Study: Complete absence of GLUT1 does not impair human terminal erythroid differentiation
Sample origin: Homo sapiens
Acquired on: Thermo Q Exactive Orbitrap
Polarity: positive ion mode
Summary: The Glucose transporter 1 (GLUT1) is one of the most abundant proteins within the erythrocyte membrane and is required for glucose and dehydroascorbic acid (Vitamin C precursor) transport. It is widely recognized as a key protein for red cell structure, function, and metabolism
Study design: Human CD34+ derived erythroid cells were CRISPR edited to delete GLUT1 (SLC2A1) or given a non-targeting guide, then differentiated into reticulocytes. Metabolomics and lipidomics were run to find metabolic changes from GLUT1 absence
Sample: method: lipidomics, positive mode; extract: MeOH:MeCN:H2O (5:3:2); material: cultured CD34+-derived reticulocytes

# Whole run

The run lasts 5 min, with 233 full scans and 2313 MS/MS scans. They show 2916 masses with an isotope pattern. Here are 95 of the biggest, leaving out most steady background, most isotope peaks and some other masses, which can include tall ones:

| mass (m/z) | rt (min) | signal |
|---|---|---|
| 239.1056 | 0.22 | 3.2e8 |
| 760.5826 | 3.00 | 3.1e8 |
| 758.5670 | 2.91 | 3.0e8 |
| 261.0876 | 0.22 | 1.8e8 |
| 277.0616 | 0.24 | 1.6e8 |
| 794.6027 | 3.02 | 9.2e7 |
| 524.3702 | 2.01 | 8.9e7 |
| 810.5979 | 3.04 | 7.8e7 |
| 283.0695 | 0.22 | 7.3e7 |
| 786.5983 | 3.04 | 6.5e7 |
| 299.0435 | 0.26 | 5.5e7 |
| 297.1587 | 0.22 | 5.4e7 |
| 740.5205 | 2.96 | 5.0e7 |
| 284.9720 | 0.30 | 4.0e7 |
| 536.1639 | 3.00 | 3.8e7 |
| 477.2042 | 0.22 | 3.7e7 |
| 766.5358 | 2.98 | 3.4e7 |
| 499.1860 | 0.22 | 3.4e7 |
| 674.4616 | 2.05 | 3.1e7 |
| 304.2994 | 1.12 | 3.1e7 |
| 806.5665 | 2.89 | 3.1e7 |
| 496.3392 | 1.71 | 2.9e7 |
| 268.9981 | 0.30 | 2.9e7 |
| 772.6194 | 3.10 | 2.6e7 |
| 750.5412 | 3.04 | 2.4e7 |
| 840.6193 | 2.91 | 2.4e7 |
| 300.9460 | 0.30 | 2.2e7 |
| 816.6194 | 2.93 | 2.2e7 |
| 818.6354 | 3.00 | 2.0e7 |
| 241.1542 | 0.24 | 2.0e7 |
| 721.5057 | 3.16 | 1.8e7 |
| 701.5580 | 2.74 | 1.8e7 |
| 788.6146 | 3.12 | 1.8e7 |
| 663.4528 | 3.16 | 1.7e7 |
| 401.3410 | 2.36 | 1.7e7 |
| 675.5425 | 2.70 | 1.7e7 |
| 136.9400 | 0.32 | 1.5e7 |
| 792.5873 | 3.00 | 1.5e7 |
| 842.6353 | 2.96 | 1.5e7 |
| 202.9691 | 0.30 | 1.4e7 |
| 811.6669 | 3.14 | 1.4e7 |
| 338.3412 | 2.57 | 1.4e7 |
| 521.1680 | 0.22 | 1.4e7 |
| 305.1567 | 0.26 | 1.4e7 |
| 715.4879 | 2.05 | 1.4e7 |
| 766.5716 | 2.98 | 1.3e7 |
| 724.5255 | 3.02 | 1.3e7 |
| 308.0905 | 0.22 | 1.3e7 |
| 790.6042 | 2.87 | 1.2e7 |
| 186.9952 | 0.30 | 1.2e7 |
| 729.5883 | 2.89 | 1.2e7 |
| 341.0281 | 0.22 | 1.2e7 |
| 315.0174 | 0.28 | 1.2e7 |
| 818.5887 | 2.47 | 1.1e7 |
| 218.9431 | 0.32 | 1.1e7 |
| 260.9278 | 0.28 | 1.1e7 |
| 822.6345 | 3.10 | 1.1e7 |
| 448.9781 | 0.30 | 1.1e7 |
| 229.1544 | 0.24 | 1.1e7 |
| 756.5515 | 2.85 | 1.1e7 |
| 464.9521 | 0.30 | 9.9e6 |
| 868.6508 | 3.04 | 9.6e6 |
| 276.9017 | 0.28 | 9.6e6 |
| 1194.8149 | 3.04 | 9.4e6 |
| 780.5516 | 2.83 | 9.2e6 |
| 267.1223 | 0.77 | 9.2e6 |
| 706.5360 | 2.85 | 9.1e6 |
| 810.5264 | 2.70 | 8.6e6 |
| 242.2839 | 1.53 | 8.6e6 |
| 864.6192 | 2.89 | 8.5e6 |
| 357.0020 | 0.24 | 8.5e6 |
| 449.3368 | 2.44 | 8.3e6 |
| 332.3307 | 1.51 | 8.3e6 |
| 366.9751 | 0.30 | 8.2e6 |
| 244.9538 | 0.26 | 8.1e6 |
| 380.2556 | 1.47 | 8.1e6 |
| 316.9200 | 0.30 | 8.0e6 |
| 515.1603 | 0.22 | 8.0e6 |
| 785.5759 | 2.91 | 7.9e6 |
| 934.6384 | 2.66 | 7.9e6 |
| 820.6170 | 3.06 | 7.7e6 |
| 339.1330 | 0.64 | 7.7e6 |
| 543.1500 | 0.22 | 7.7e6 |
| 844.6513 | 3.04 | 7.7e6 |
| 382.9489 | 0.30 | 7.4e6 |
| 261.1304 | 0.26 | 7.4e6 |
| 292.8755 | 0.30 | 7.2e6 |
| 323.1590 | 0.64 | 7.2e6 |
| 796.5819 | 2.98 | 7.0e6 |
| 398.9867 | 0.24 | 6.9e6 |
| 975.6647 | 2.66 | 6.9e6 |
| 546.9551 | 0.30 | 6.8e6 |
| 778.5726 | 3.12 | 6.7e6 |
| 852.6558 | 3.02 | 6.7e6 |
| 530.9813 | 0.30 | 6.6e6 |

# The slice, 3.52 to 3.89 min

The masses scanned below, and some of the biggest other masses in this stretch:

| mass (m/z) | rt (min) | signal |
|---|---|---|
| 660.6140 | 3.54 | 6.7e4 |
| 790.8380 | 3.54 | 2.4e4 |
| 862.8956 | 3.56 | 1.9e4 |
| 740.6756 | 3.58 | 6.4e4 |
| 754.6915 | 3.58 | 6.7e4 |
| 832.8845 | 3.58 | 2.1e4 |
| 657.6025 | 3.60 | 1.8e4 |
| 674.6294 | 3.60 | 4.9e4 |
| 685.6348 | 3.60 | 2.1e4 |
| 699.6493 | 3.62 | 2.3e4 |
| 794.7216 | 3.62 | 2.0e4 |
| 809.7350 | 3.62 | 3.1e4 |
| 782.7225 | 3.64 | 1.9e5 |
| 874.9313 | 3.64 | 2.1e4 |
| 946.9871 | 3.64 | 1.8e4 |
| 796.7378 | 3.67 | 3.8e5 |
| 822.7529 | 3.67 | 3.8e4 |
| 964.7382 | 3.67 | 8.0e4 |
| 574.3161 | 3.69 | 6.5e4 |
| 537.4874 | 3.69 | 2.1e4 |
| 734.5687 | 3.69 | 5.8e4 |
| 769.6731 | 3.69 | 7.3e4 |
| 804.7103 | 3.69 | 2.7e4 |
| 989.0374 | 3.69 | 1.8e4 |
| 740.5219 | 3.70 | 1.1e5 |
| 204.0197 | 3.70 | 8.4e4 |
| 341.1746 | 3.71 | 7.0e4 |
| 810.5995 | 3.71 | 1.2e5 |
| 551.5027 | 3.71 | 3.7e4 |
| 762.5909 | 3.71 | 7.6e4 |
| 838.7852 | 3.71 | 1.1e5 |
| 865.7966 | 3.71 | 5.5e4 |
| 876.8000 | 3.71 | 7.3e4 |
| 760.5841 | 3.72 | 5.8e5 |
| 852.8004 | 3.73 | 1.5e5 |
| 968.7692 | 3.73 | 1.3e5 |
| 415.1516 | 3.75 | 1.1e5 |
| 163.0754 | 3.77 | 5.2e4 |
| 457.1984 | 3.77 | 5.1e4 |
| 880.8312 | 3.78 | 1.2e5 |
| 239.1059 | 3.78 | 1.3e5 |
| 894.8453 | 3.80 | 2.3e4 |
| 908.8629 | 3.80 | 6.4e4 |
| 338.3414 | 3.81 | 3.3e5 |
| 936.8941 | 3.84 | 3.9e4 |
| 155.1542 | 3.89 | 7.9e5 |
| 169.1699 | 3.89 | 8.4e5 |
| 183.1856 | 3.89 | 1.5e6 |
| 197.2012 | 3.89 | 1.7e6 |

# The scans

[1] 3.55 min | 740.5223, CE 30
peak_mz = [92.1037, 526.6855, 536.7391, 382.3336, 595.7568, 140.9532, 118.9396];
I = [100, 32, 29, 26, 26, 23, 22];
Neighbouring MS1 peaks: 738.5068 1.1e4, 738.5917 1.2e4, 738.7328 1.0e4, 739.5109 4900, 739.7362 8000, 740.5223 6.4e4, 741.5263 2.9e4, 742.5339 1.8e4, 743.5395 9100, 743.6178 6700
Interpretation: Ion formula probably C41H75NO8P+. Some main peaks are unassigned, so the spectrum may be mixed.

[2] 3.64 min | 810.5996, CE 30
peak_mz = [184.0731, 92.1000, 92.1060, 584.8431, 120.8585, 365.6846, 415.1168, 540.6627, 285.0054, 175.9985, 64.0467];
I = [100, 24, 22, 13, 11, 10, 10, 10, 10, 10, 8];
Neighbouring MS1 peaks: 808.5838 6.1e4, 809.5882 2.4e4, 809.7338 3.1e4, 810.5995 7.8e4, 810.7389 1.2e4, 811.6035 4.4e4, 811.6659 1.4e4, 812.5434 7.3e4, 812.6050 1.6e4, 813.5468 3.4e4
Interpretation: Fragments are those of a phosphatidylcholine. Mass fits PC 38:4, C46H84NO8P, as [M+H]+. Sum composition; the individual chains are not resolved.

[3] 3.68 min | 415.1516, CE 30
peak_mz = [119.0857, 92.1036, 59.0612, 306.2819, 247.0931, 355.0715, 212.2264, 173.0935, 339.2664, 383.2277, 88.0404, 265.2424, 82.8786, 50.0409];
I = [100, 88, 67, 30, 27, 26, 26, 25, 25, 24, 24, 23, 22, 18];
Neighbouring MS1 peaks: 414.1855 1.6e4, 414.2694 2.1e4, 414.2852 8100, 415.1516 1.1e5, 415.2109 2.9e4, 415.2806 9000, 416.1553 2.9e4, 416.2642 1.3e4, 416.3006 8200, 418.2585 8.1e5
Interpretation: Composition C21H28KO6+; not identified further. This ion alone may not settle the call. Some main peaks are unassigned, so the spectrum may be mixed.

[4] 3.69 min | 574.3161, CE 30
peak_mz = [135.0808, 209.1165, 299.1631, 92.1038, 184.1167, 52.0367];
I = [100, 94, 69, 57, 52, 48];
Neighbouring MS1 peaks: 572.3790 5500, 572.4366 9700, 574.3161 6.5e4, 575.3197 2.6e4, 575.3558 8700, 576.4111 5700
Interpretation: Composition C35H44NO6+; not identified further. A better scan would help confirm this.

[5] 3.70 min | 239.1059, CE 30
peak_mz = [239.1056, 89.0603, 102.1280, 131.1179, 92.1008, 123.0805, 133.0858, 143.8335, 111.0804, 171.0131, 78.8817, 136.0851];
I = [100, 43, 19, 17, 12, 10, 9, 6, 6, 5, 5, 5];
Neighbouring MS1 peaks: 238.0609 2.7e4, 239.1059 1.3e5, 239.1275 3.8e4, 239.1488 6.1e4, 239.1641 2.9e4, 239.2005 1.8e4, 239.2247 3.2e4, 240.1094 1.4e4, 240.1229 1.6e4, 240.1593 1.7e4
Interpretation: Ion formula probably C8H19N2O4S+. The call may need more than this one scan. Confidence 0.74. The spectrum may be mixed.
Ranked candidates for C8H18N2O4S [M+H]+: 4-(2-Hydroxyethyl)-1-piperazineethanesulfonic acid, O=S(=O)(O)CCN1CCN(CCO)CC1 (0.35) | not listed (0.65)

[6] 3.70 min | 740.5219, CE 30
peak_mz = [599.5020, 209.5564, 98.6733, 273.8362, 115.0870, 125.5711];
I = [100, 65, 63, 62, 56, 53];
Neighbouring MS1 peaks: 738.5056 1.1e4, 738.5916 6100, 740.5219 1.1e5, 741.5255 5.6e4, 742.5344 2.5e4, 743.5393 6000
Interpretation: Ion formula probably C41H75NO8P+. A better scan would help confirm this. Some main peaks are unassigned, so the spectrum may be mixed.

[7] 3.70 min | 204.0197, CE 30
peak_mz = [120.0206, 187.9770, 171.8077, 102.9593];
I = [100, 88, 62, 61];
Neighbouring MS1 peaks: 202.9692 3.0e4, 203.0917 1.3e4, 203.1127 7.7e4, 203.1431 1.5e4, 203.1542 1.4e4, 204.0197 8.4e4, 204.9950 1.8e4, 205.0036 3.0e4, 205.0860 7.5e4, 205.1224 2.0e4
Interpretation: Reads as inorganic or metal-containing ion. Confidence 0.65.

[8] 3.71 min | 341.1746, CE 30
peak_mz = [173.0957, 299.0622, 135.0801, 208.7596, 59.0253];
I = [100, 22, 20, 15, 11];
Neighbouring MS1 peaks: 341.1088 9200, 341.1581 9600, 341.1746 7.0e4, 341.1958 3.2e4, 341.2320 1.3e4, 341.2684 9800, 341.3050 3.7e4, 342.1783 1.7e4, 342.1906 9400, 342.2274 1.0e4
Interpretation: Peaks explained: 173.0957 C12H13O+, 135.0801 C9H11O+. Ion formula probably C21H25O4+. Confidence 0.89. The spectrum may be mixed.
Ranked candidates: COc1ccc2c(c1)CCCC=C2c1cc(OC)c(OC)c(OC)c1 as [M+H]+ (0.08) | COc1cc(C2=CCCCc3cccc(OC)c32)cc(OC)c1OC as [M+H]+ (0.05) | CC12C=CC(=O)C=C1CCC1C2C(O)CC2(C)C1CC1OC12C(=O)CO as [M+H-H2O]+ (0.05) | not listed (0.82)

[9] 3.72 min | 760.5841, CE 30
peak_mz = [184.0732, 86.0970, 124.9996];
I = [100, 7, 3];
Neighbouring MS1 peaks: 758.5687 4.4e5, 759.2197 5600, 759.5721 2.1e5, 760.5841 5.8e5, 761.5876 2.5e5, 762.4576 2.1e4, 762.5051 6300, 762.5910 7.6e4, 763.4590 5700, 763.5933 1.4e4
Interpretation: Fragment formulas: 184.0732 C5H15NO4P+, 86.0970 C5H12N+. Level 3: PC 34:1 | C42H82NO8P | [M+H]+. Only the total of carbons and double bonds is known.

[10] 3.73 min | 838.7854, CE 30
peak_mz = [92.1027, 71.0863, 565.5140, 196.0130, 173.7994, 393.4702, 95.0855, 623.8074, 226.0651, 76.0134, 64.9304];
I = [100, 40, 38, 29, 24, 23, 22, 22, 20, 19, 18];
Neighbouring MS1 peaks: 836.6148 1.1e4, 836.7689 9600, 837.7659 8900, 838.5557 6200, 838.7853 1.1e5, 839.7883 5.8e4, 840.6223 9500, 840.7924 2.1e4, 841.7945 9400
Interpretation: Fragment formulas: 95.0855 C7H11+, 71.0863 C5H11+. Ion formula probably C52H104NO6+. Some main peaks are unassigned, so the spectrum may be mixed.

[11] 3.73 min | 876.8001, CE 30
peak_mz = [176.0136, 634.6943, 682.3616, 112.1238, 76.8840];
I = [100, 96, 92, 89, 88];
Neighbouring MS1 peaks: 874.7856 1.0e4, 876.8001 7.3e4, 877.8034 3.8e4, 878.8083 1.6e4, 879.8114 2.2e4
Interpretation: Ion formula probably C55H106NO6+.

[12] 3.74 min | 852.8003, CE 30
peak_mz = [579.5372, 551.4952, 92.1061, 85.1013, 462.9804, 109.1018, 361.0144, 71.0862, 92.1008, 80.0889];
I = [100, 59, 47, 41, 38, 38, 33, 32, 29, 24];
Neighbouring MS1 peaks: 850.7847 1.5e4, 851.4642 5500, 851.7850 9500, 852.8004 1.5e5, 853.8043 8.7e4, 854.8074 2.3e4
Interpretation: Assigned ions: 579.5372 C37H71O4+, 109.1018 C8H13+, 85.1013 C6H13+, 71.0862 C5H11+. Ion C53H106NO6+, likely [M+NH4]+ of C53H102O6; structure open.

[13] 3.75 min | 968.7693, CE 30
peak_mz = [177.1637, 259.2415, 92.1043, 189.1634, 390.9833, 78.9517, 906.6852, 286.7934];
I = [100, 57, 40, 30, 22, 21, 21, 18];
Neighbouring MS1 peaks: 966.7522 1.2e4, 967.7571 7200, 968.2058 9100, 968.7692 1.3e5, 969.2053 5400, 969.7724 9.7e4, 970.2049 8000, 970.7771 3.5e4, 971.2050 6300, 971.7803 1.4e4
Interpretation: Ion formula probably C63H102NO6+. A better scan would help confirm this.

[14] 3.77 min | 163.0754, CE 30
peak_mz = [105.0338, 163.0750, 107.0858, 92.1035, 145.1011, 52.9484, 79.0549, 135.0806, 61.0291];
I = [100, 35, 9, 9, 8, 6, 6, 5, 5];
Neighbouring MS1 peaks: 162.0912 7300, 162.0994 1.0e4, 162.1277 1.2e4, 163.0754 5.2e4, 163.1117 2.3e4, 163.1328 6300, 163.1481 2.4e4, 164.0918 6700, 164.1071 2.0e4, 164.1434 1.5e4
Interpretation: Assigned ions: 135.0806 C9H11O+, 107.0858 C8H11+, 105.0338 C7H5O+, 79.0549 C6H7+. Composition C10H11O2+; not identified further. Confidence 1.00.
Ranked candidates for C10H10O2 [M+H]+: Allyl benzoate, C=CCOC(=O)c1ccccc1 (0.38) | Benzoylacetone, CC(=O)CC(=O)c1ccccc1 (0.10) | cyclopropyl benzoate, O=C(OC1CC1)c1ccccc1 (0.06) | not listed (0.46)

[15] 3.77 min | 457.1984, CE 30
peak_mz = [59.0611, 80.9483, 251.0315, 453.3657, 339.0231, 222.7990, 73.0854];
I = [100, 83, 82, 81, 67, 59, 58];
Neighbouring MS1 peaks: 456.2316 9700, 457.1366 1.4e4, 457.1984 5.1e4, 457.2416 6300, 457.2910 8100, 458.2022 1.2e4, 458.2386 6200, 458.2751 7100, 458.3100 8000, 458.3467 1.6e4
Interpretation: Composition C24H34KO6+; not identified further. This ion alone may not settle the call. Some main peaks are unassigned, so the spectrum may be mixed.

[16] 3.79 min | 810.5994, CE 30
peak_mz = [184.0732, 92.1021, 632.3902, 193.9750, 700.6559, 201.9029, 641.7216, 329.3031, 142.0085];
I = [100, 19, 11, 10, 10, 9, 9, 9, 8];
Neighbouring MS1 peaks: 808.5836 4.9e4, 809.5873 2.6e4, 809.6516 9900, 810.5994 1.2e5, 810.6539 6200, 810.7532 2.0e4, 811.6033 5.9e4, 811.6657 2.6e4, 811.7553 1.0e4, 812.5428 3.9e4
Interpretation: [M+H]+ of PC 38:4, C46H84NO8P (rule-based lipid annotation). Only the total of carbons and double bonds is known.

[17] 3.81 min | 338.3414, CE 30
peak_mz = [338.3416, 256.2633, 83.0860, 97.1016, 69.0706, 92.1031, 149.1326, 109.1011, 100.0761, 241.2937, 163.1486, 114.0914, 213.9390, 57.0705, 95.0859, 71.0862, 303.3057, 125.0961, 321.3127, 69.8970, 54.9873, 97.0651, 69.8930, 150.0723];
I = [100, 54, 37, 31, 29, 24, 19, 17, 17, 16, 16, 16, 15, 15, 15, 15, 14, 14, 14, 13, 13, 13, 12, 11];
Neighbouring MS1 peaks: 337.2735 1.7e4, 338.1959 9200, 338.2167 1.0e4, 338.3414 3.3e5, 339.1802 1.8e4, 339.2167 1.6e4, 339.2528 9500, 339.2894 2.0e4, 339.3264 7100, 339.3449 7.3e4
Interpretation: Mass differences fit H2O + NH3 to 303.3057. Assigned ions: 256.2633 C16H34NO+, 149.1326 C11H17+, 109.1011 C8H13+, 97.1016 C7H13+, 83.0860 C6H11+, 69.0706 C5H9+. Ion C22H44NO+, likely [M+H]+ of C22H43NO; structure open. Confidence 0.71.

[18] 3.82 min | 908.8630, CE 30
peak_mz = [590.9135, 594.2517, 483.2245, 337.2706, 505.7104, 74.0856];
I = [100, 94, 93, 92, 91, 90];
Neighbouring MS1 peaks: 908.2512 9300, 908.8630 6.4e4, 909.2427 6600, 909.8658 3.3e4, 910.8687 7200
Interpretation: Ion formula probably C57H114NO6+. Some main peaks are unassigned, so the spectrum may be mixed.

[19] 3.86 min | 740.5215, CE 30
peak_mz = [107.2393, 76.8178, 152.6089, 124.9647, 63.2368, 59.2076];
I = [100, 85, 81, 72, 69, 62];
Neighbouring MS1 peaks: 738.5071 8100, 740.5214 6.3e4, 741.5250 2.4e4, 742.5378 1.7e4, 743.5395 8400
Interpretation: Ion formula probably C41H75NO8P+. A better scan would help confirm this. Some main peaks are unassigned, so the spectrum may be mixed.

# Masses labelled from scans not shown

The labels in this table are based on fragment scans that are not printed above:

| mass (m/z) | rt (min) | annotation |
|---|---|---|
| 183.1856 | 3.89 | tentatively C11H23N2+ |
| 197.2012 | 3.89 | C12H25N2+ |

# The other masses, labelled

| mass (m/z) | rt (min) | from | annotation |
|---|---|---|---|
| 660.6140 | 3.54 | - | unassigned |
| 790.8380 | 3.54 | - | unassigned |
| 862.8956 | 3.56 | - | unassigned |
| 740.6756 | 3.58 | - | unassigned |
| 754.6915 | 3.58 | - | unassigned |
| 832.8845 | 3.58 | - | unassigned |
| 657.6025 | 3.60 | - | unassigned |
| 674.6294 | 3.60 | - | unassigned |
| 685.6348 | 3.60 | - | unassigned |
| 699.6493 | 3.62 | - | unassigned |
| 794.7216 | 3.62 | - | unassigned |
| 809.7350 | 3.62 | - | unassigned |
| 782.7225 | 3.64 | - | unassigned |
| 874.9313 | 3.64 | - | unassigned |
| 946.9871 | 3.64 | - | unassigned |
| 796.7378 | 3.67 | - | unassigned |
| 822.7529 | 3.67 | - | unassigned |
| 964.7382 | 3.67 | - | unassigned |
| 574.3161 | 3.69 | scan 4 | probably C35H44NO6+ |
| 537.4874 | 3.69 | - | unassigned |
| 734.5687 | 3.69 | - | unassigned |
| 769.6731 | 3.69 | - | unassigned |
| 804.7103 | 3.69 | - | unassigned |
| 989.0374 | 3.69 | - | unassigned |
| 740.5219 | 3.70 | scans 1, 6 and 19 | tentatively C41H75NO8P+ (the spectrum may be mixed) |
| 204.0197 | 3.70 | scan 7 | probably an inorganic or metal-containing ion |
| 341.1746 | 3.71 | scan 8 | tentatively C21H25O4+ (the spectrum may be mixed) |
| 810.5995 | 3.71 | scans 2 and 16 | PC 38:4, C46H84NO8P [M+H]+ |
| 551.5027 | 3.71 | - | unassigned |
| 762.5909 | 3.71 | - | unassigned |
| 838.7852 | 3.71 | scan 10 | tentatively C52H104NO6+ (the spectrum may be mixed) |
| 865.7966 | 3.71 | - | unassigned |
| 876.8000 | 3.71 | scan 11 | tentatively C55H106NO6+ |
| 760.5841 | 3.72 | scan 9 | PC 34:1, C42H82NO8P [M+H]+ |
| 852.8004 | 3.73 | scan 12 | probably C53H102O6 [M+NH4]+ |
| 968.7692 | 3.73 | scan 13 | tentatively C63H102NO6+ |
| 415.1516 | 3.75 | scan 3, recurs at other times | probably C21H28KO6+ (the spectrum may be mixed) (perhaps background, or a peak's tail) |
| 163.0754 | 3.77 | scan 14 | C10H11O2+ |
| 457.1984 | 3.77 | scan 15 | probably C24H34KO6+ (the spectrum may be mixed) |
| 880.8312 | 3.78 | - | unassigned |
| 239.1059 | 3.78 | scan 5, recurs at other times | tentatively C8H19N2O4S+ (the spectrum may be mixed) (perhaps background, or a peak's tail) |
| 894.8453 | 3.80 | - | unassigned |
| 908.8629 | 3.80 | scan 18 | tentatively C57H114NO6+ (the spectrum may be mixed) |
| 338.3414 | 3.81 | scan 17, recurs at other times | probably C22H43NO [M+H]+ (perhaps background, or a peak's tail) |
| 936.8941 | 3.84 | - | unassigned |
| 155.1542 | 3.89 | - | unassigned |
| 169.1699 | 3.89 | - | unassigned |